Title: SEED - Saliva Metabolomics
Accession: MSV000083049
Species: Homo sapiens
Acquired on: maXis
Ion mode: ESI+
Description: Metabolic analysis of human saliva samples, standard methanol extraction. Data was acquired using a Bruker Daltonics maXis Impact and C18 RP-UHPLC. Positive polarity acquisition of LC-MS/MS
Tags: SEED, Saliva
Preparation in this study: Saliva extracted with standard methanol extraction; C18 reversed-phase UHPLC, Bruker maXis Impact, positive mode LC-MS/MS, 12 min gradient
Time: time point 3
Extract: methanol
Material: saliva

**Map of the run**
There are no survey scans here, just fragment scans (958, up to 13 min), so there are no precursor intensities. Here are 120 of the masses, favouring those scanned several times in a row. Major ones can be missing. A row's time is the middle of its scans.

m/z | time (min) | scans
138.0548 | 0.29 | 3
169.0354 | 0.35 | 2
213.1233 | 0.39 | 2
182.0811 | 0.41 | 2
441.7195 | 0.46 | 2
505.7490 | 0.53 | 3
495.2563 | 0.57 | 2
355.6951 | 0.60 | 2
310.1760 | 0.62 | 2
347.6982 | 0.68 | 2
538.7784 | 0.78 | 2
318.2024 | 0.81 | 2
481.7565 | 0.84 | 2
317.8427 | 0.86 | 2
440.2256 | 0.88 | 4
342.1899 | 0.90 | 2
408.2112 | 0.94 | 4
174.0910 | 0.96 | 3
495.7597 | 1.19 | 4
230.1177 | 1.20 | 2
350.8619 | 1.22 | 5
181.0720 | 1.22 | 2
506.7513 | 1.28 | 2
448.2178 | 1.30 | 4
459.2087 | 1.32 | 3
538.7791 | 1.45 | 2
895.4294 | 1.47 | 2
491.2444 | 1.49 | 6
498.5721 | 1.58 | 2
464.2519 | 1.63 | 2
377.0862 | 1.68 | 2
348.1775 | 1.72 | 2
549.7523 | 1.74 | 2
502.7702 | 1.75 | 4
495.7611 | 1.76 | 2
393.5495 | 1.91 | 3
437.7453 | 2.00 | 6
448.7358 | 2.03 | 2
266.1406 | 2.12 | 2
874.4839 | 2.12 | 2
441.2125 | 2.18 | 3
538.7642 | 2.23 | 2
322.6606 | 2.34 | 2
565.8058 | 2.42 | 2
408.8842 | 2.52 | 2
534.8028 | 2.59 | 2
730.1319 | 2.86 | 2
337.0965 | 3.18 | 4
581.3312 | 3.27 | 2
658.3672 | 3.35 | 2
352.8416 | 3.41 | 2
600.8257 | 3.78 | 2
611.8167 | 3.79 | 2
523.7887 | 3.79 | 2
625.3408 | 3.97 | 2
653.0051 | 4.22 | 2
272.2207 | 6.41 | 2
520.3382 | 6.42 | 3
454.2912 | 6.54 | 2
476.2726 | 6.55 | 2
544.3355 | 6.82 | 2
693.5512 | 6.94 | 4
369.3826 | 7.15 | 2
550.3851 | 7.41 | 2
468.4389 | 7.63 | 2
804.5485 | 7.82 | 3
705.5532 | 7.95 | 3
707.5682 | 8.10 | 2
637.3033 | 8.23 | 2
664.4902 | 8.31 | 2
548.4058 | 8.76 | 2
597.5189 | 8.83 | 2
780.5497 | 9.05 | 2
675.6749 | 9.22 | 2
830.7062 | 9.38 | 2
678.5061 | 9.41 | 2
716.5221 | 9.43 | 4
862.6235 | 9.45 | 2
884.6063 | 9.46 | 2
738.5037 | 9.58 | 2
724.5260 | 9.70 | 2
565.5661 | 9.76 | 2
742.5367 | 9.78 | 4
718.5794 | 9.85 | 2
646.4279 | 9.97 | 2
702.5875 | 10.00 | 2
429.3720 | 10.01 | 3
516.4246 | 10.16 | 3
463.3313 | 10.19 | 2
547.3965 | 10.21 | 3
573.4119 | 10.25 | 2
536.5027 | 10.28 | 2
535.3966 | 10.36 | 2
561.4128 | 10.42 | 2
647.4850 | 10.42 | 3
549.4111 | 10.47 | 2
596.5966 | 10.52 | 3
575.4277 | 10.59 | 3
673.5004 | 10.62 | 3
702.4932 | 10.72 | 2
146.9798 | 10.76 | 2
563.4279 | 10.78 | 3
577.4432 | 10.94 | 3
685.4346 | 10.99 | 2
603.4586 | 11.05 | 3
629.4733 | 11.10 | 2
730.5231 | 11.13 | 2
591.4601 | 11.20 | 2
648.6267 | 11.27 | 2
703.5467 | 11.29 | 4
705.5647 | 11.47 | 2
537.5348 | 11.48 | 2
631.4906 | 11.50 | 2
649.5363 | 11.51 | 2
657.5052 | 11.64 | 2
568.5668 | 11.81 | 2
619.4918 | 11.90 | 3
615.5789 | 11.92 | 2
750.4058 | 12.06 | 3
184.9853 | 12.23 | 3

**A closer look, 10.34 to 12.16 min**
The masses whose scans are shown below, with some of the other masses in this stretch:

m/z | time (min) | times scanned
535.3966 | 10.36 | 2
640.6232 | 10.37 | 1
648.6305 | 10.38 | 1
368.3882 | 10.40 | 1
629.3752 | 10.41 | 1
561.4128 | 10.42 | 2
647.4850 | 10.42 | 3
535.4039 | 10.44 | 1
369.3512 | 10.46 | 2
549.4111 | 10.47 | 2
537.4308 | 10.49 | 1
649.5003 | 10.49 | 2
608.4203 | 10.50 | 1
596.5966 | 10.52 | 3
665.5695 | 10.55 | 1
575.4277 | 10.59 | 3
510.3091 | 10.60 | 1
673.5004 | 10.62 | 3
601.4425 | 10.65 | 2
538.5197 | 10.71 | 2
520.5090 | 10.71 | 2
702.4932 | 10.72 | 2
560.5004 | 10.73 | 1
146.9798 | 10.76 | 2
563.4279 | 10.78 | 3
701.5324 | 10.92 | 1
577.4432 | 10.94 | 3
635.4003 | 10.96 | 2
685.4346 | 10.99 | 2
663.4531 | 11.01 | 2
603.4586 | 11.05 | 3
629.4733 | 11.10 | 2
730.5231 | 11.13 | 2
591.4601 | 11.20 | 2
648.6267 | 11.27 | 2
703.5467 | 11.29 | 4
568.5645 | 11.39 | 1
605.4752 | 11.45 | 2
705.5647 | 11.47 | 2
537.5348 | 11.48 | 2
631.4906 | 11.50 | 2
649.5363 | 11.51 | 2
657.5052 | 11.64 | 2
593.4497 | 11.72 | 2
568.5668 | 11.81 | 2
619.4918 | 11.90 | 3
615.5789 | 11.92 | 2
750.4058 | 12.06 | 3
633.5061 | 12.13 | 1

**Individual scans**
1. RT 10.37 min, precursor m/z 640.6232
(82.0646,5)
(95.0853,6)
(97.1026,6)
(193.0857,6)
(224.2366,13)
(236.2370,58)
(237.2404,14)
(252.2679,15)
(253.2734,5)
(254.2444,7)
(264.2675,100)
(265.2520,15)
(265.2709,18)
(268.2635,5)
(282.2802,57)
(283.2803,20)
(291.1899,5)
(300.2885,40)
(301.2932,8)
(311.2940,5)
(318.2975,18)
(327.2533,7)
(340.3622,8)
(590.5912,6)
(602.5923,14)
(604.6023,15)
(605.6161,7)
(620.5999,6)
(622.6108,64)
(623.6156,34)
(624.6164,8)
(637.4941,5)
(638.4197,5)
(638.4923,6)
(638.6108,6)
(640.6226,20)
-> Tentatively the lipid Cer 40:0;O3 (C40H81NO4, [M+H]+).
Assigned peaks:
- m/z 82.0646 C5H8N+
- m/z 95.0853 C7H11+
- m/z 224.2366 C15H30N+
- m/z 236.2370 C16H30N+
- m/z 252.2679 C17H34N+
- m/z 264.2675 C18H34N+
- m/z 265.2520 C18H33O+
- m/z 268.2635 C17H34NO+
- m/z 300.2885 C18H38NO2+
- m/z 311.2940 C20H39O2+
- m/z 318.2975 C18H40NO3+
- m/z 327.2533 C19H35O4+
- m/z 604.6023 C40H78NO2+ loss of 2 H2O
- m/z 622.6108 C40H80NO3+ loss of H2O
- m/z 640.6226 C40H82NO4+ precursor

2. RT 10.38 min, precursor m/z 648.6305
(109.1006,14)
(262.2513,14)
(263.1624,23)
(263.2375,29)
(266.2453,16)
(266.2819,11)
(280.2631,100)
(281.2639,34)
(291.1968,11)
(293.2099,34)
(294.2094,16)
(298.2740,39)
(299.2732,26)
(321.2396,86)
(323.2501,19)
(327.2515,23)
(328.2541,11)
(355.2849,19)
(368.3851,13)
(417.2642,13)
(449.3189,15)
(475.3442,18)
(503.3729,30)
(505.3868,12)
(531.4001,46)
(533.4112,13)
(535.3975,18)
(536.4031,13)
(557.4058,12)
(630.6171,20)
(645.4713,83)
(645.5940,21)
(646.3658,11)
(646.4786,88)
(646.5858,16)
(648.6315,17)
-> Ion formula C42H82NO3+; adduct and structure open. A better scan would help confirm this.

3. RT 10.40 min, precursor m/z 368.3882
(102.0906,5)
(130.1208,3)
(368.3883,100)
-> Best ion formula, uncertain: C24H50NO+.
Assigned peaks:
- m/z 102.0906 C5H12NO+
- m/z 368.3883 C24H50NO+ precursor

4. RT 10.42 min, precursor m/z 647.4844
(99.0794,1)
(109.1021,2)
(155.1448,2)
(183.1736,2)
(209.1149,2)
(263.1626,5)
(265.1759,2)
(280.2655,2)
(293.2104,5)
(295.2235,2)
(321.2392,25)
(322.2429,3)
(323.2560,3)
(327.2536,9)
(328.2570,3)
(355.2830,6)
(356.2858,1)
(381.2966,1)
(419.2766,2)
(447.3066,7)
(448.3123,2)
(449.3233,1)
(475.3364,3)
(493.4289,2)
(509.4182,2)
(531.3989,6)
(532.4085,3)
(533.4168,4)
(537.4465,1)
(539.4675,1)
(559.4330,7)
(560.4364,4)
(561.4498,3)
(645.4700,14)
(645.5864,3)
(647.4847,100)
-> Formula candidates: C37H68NaO7+ 0.14.

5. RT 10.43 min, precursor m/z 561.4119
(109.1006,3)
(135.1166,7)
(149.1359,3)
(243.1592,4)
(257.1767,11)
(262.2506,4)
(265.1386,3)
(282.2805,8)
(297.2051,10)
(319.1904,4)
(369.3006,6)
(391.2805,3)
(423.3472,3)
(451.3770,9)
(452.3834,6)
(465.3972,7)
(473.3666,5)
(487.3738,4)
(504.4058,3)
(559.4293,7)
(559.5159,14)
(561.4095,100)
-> By mass alone: 135.1166 C10H15+, 109.1006 C8H13+.

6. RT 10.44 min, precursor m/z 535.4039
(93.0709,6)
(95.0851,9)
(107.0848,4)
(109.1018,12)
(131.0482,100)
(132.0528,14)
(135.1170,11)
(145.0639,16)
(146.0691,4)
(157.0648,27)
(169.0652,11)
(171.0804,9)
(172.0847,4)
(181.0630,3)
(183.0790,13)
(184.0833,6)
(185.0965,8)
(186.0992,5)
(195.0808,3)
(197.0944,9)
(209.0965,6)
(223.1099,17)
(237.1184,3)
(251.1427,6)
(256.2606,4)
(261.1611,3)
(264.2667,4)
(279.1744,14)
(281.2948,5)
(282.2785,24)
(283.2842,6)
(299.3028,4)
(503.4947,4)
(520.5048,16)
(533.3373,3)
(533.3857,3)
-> By mass alone: 135.1170 C10H15+, 109.1018 C8H13+, 95.0851 C7H11+.

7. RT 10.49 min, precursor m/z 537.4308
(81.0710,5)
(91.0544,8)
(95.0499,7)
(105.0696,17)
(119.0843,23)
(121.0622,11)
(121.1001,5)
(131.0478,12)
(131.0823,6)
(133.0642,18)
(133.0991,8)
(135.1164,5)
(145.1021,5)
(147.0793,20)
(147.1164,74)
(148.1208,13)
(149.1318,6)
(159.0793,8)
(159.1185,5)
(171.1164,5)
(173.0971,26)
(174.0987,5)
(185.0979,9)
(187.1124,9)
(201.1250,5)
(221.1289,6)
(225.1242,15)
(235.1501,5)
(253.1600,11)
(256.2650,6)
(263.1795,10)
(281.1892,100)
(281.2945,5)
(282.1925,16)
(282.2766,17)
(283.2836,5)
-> By mass alone: 149.1318 C11H17+, 147.1164 C11H15+, 121.1001 C9H13+, 105.0696 C8H9+, 95.0499 C6H7O+, 91.0544 C7H7+.

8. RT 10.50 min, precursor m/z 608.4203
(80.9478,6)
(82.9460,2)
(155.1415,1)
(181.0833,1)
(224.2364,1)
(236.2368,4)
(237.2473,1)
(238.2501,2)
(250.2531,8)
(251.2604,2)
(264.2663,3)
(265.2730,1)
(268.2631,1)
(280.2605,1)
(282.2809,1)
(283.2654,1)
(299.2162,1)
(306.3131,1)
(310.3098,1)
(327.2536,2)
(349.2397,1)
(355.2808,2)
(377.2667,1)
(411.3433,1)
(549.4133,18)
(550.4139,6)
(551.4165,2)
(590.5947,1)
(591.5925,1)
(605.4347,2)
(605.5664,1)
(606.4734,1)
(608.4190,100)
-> Best ion formula, uncertain: C36H60NNaO3P+. This ion alone may not settle the call.

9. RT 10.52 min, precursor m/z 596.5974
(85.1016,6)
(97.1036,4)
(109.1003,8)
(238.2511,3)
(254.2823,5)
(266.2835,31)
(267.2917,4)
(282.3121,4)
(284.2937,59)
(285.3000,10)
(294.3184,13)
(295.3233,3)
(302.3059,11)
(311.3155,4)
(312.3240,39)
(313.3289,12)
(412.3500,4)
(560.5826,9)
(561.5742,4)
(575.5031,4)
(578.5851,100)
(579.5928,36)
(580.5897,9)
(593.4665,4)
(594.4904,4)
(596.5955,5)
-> Likely the lipid Cer 38:0;O2 (C38H77NO3, [M+H]+).
Assigned peaks:
- m/z 85.1016 C6H13+
- m/z 109.1003 C8H13+
- m/z 254.2823 C17H36N+
- m/z 266.2835 C18H36N+
- m/z 284.2937 C18H38NO+
- m/z 302.3059 C18H40NO2+
- m/z 312.3240 C20H42NO+
- m/z 578.5851 C38H76NO2+ loss of H2O
- m/z 596.5955 C38H78NO3+ precursor

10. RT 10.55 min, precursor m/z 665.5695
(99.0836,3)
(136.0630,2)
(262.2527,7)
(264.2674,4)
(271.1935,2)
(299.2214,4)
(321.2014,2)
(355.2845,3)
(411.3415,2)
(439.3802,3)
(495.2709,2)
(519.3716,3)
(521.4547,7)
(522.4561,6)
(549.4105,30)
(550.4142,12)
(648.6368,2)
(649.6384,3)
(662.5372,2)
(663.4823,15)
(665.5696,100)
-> Best ion formula, uncertain: C41H77O6+.

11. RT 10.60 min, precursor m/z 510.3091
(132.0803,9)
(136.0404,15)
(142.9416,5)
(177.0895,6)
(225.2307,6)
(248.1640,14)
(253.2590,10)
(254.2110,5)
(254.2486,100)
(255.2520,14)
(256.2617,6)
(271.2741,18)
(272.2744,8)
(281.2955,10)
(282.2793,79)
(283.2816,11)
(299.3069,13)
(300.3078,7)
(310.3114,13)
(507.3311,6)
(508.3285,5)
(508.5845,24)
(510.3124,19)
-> Best ion formula, uncertain: C33H40N3O2+. A better scan would help confirm this.

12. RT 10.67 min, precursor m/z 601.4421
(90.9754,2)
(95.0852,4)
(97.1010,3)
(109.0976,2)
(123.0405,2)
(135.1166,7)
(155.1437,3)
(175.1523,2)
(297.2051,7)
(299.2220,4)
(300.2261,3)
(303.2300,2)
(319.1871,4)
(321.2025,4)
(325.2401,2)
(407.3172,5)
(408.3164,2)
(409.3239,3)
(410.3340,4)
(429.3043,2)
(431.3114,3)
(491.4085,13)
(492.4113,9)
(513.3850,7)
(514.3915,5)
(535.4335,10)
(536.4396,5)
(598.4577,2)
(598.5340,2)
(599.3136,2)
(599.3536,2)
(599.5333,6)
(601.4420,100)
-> Best ion formula, uncertain: C35H62NaO6+.
Assigned peaks:
- m/z 95.0852 C7H11+
- m/z 97.1010 C7H13+
- m/z 123.0405 C5H8NaO2+
- m/z 135.1166 C10H15+
- m/z 297.2051 C17H29O4+
- m/z 299.2220 C17H31O4+
- m/z 319.1871 C17H28NaO4+
- m/z 321.2025 C17H30NaO4+
- m/z 601.4420 C35H62NaO6+ precursor

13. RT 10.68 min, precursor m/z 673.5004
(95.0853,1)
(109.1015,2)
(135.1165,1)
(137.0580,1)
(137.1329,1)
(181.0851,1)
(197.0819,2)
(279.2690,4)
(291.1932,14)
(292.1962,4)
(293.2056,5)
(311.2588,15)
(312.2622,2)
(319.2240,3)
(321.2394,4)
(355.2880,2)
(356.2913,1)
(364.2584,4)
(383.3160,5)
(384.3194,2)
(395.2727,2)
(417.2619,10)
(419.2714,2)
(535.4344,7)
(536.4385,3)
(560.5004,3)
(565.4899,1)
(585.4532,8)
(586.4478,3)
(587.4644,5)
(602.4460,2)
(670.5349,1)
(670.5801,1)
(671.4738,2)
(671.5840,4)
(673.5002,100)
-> Best ion formula, uncertain: C41H69O7+.
Assigned peaks:
- m/z 95.0853 C7H11+
- m/z 109.1015 C8H13+
- m/z 135.1165 C10H15+
- m/z 137.1329 C10H17+
- m/z 181.0851 C10H13O3+
- m/z 279.2690 C19H35O+
- m/z 291.1932 C18H27O3+
- m/z 311.2588 C19H35O3+
- m/z 319.2240 C20H31O3+
- m/z 321.2394 C20H33O3+
- m/z 364.2584 C22H36O4+•
- m/z 383.3160 C23H43O4+
- m/z 417.2619 C25H37O5+
- m/z 535.4344 C33H59O5+
- m/z 585.4532 C37H61O5+ loss of C4H8O2
- m/z 587.4644 C37H63O5+ loss of C4H6O2
- m/z 673.5002 C41H69O7+ precursor

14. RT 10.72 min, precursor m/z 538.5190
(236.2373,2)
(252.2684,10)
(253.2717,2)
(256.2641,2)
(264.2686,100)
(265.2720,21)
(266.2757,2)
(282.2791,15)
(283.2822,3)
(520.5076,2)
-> Cer 18:1;O2/16:0, C34H67NO3, [M+H]+; ceramide by its class-specific fragments.
Assigned peaks:
- m/z 252.2684 C17H34N+
- m/z 264.2686 C18H34N+
- m/z 282.2791 C18H36NO+

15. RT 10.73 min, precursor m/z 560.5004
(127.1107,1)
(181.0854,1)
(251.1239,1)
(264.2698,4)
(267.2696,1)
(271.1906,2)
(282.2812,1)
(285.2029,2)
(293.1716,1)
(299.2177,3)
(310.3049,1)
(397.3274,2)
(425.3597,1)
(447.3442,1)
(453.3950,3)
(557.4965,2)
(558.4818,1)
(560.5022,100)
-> Comes out with scan 14, and the two masses fit one molecule, C34H67NO3, as [M+H]+ there and [M+Na]+ here. From this scan alone: Best ion formula, uncertain: C36H66NO3+. A better scan would help confirm this.

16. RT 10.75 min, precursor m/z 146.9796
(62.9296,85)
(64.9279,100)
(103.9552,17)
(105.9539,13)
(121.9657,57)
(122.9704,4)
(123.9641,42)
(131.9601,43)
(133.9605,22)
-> Reads as inorganic or metal-containing ion.

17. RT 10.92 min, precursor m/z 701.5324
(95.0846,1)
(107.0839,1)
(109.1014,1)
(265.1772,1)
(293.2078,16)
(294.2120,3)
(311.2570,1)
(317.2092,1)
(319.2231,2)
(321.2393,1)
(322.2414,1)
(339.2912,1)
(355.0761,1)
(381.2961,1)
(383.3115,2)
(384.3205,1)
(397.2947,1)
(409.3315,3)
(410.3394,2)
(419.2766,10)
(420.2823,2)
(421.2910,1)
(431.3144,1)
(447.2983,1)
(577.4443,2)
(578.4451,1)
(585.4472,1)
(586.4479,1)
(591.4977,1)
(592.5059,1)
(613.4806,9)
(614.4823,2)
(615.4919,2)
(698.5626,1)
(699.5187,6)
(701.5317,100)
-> Best ion formula, uncertain: C41H74NaO7+.
Assigned peaks:
- m/z 95.0846 C7H11+
- m/z 109.1014 C8H13+
- m/z 293.2078 C16H30NaO3+
- m/z 311.2570 C19H35O3+
- m/z 319.2231 C18H32NaO3+
- m/z 381.2961 C21H42NaO4+
- m/z 383.3115 C21H44NaO4+
- m/z 397.2947 C23H41O5+
- m/z 409.3315 C25H45O4+
- m/z 585.4472 C35H62NaO5+
- m/z 615.4919 C37H68NaO5+ loss of C4H6O2
- m/z 701.5317 C41H74NaO7+ precursor

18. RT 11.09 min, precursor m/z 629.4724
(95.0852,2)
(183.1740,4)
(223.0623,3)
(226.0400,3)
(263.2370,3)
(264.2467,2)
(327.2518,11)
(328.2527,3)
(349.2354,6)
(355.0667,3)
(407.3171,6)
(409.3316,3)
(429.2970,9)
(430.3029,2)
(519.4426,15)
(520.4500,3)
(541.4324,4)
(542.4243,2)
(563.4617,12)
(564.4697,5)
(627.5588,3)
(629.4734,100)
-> Ion formula C37H66NaO6+; adduct and structure open. Likely class: Glycerolipids.
Assigned peaks:
- m/z 95.0852 C7H11+
- m/z 183.1740 C12H23O+
- m/z 263.2370 C18H31O+
- m/z 327.2518 C19H35O4+
- m/z 409.3316 C25H45O4+
- m/z 429.2970 C25H42NaO4+
- m/z 520.4500 C33H60O4+•
- m/z 629.4734 C37H66NaO6+ precursor

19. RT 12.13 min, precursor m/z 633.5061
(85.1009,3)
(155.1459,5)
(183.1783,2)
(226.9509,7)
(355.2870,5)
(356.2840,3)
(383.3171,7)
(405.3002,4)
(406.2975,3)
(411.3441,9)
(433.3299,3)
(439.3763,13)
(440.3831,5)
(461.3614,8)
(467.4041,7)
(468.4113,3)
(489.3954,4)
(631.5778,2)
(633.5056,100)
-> Ion C37H70NaO6+, likely [M+Na]+ of C37H70O6; structure open. Likely class: Glycerolipids. A better scan would help confirm this.
Assigned peaks:
- m/z 85.1009 C6H13+
- m/z 433.3299 C25H46NaO4+
- m/z 461.3614 C27H50NaO4+
- m/z 467.4041 C27H56NaO4+
- m/z 633.5056 C37H70NaO6+ precursor

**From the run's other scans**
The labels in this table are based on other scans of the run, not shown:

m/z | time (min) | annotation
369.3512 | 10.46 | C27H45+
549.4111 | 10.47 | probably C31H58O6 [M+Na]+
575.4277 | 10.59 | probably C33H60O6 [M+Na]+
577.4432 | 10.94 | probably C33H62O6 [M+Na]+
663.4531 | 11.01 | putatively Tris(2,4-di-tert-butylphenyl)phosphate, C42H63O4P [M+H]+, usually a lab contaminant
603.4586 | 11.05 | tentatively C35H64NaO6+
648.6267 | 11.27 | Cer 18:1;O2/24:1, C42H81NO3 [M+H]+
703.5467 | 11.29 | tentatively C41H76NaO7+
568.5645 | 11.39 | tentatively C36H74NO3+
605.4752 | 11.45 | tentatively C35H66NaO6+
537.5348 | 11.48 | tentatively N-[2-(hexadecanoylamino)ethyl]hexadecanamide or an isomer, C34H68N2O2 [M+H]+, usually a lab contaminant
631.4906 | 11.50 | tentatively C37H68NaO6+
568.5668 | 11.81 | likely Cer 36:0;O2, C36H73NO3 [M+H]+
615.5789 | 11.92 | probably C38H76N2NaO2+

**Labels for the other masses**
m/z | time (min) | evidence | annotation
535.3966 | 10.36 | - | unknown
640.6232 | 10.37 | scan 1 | tentatively Cer 40:0;O3, C40H81NO4 [M+H]+
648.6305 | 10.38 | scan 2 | probably C42H82NO3+
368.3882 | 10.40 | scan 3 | tentatively C24H50NO+
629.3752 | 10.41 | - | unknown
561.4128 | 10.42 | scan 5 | unknown
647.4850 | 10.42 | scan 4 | unknown
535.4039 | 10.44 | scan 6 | unknown
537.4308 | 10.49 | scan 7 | unknown
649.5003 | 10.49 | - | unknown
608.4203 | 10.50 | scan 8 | tentatively C36H60NNaO3P+
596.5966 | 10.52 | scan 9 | likely Cer 38:0;O2, C38H77NO3 [M+H]+
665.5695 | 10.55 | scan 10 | tentatively C41H77O6+
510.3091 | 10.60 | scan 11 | tentatively C33H40N3O2+
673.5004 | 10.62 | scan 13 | tentatively C41H69O7+
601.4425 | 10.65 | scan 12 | tentatively C35H62NaO6+
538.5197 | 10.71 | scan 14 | Cer 18:1;O2/16:0, C34H67NO3 [M+H]+
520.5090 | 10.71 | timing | probably [M+H-H2O]+ of the molecule that gives 538.5197 (Cer 18:1;O2/16:0)
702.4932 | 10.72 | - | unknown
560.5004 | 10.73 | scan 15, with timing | tentatively C36H66NO3+, though it may just be [M+Na]+ of the molecule that gives 538.5197 (Cer 18:1;O2/16:0)
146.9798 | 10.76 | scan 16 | probably an inorganic or metal-containing ion
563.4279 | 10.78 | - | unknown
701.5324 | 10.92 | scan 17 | tentatively C41H74NaO7+
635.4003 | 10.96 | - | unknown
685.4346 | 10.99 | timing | probably [M+Na]+ of the molecule that gives 663.4531 (putatively Tris(2,4-di-tert-butylphenyl)phosphate), usually a lab contaminant
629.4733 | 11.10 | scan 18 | C37H66NaO6+
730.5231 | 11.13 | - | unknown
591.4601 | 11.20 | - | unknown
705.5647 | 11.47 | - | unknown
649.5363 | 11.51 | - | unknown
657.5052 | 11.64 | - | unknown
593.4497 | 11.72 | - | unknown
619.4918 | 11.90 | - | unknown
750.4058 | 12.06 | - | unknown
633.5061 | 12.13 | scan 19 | probably C37H70O6 [M+Na]+

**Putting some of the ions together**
- At 10.71 min, 2 masses probably come from one molecule, Cer 18:1;O2/16:0 (C34H67NO3): 538.5197 [M+H]+ and 520.5090 [M+H-H2O]+.
- At 11.01 min, 2 masses probably come from one molecule, putatively Tris(2,4-di-tert-butylphenyl)phosphate (C42H63O4P), usually a lab contaminant: 663.4531 [M+H]+ and 685.4346 [M+Na]+.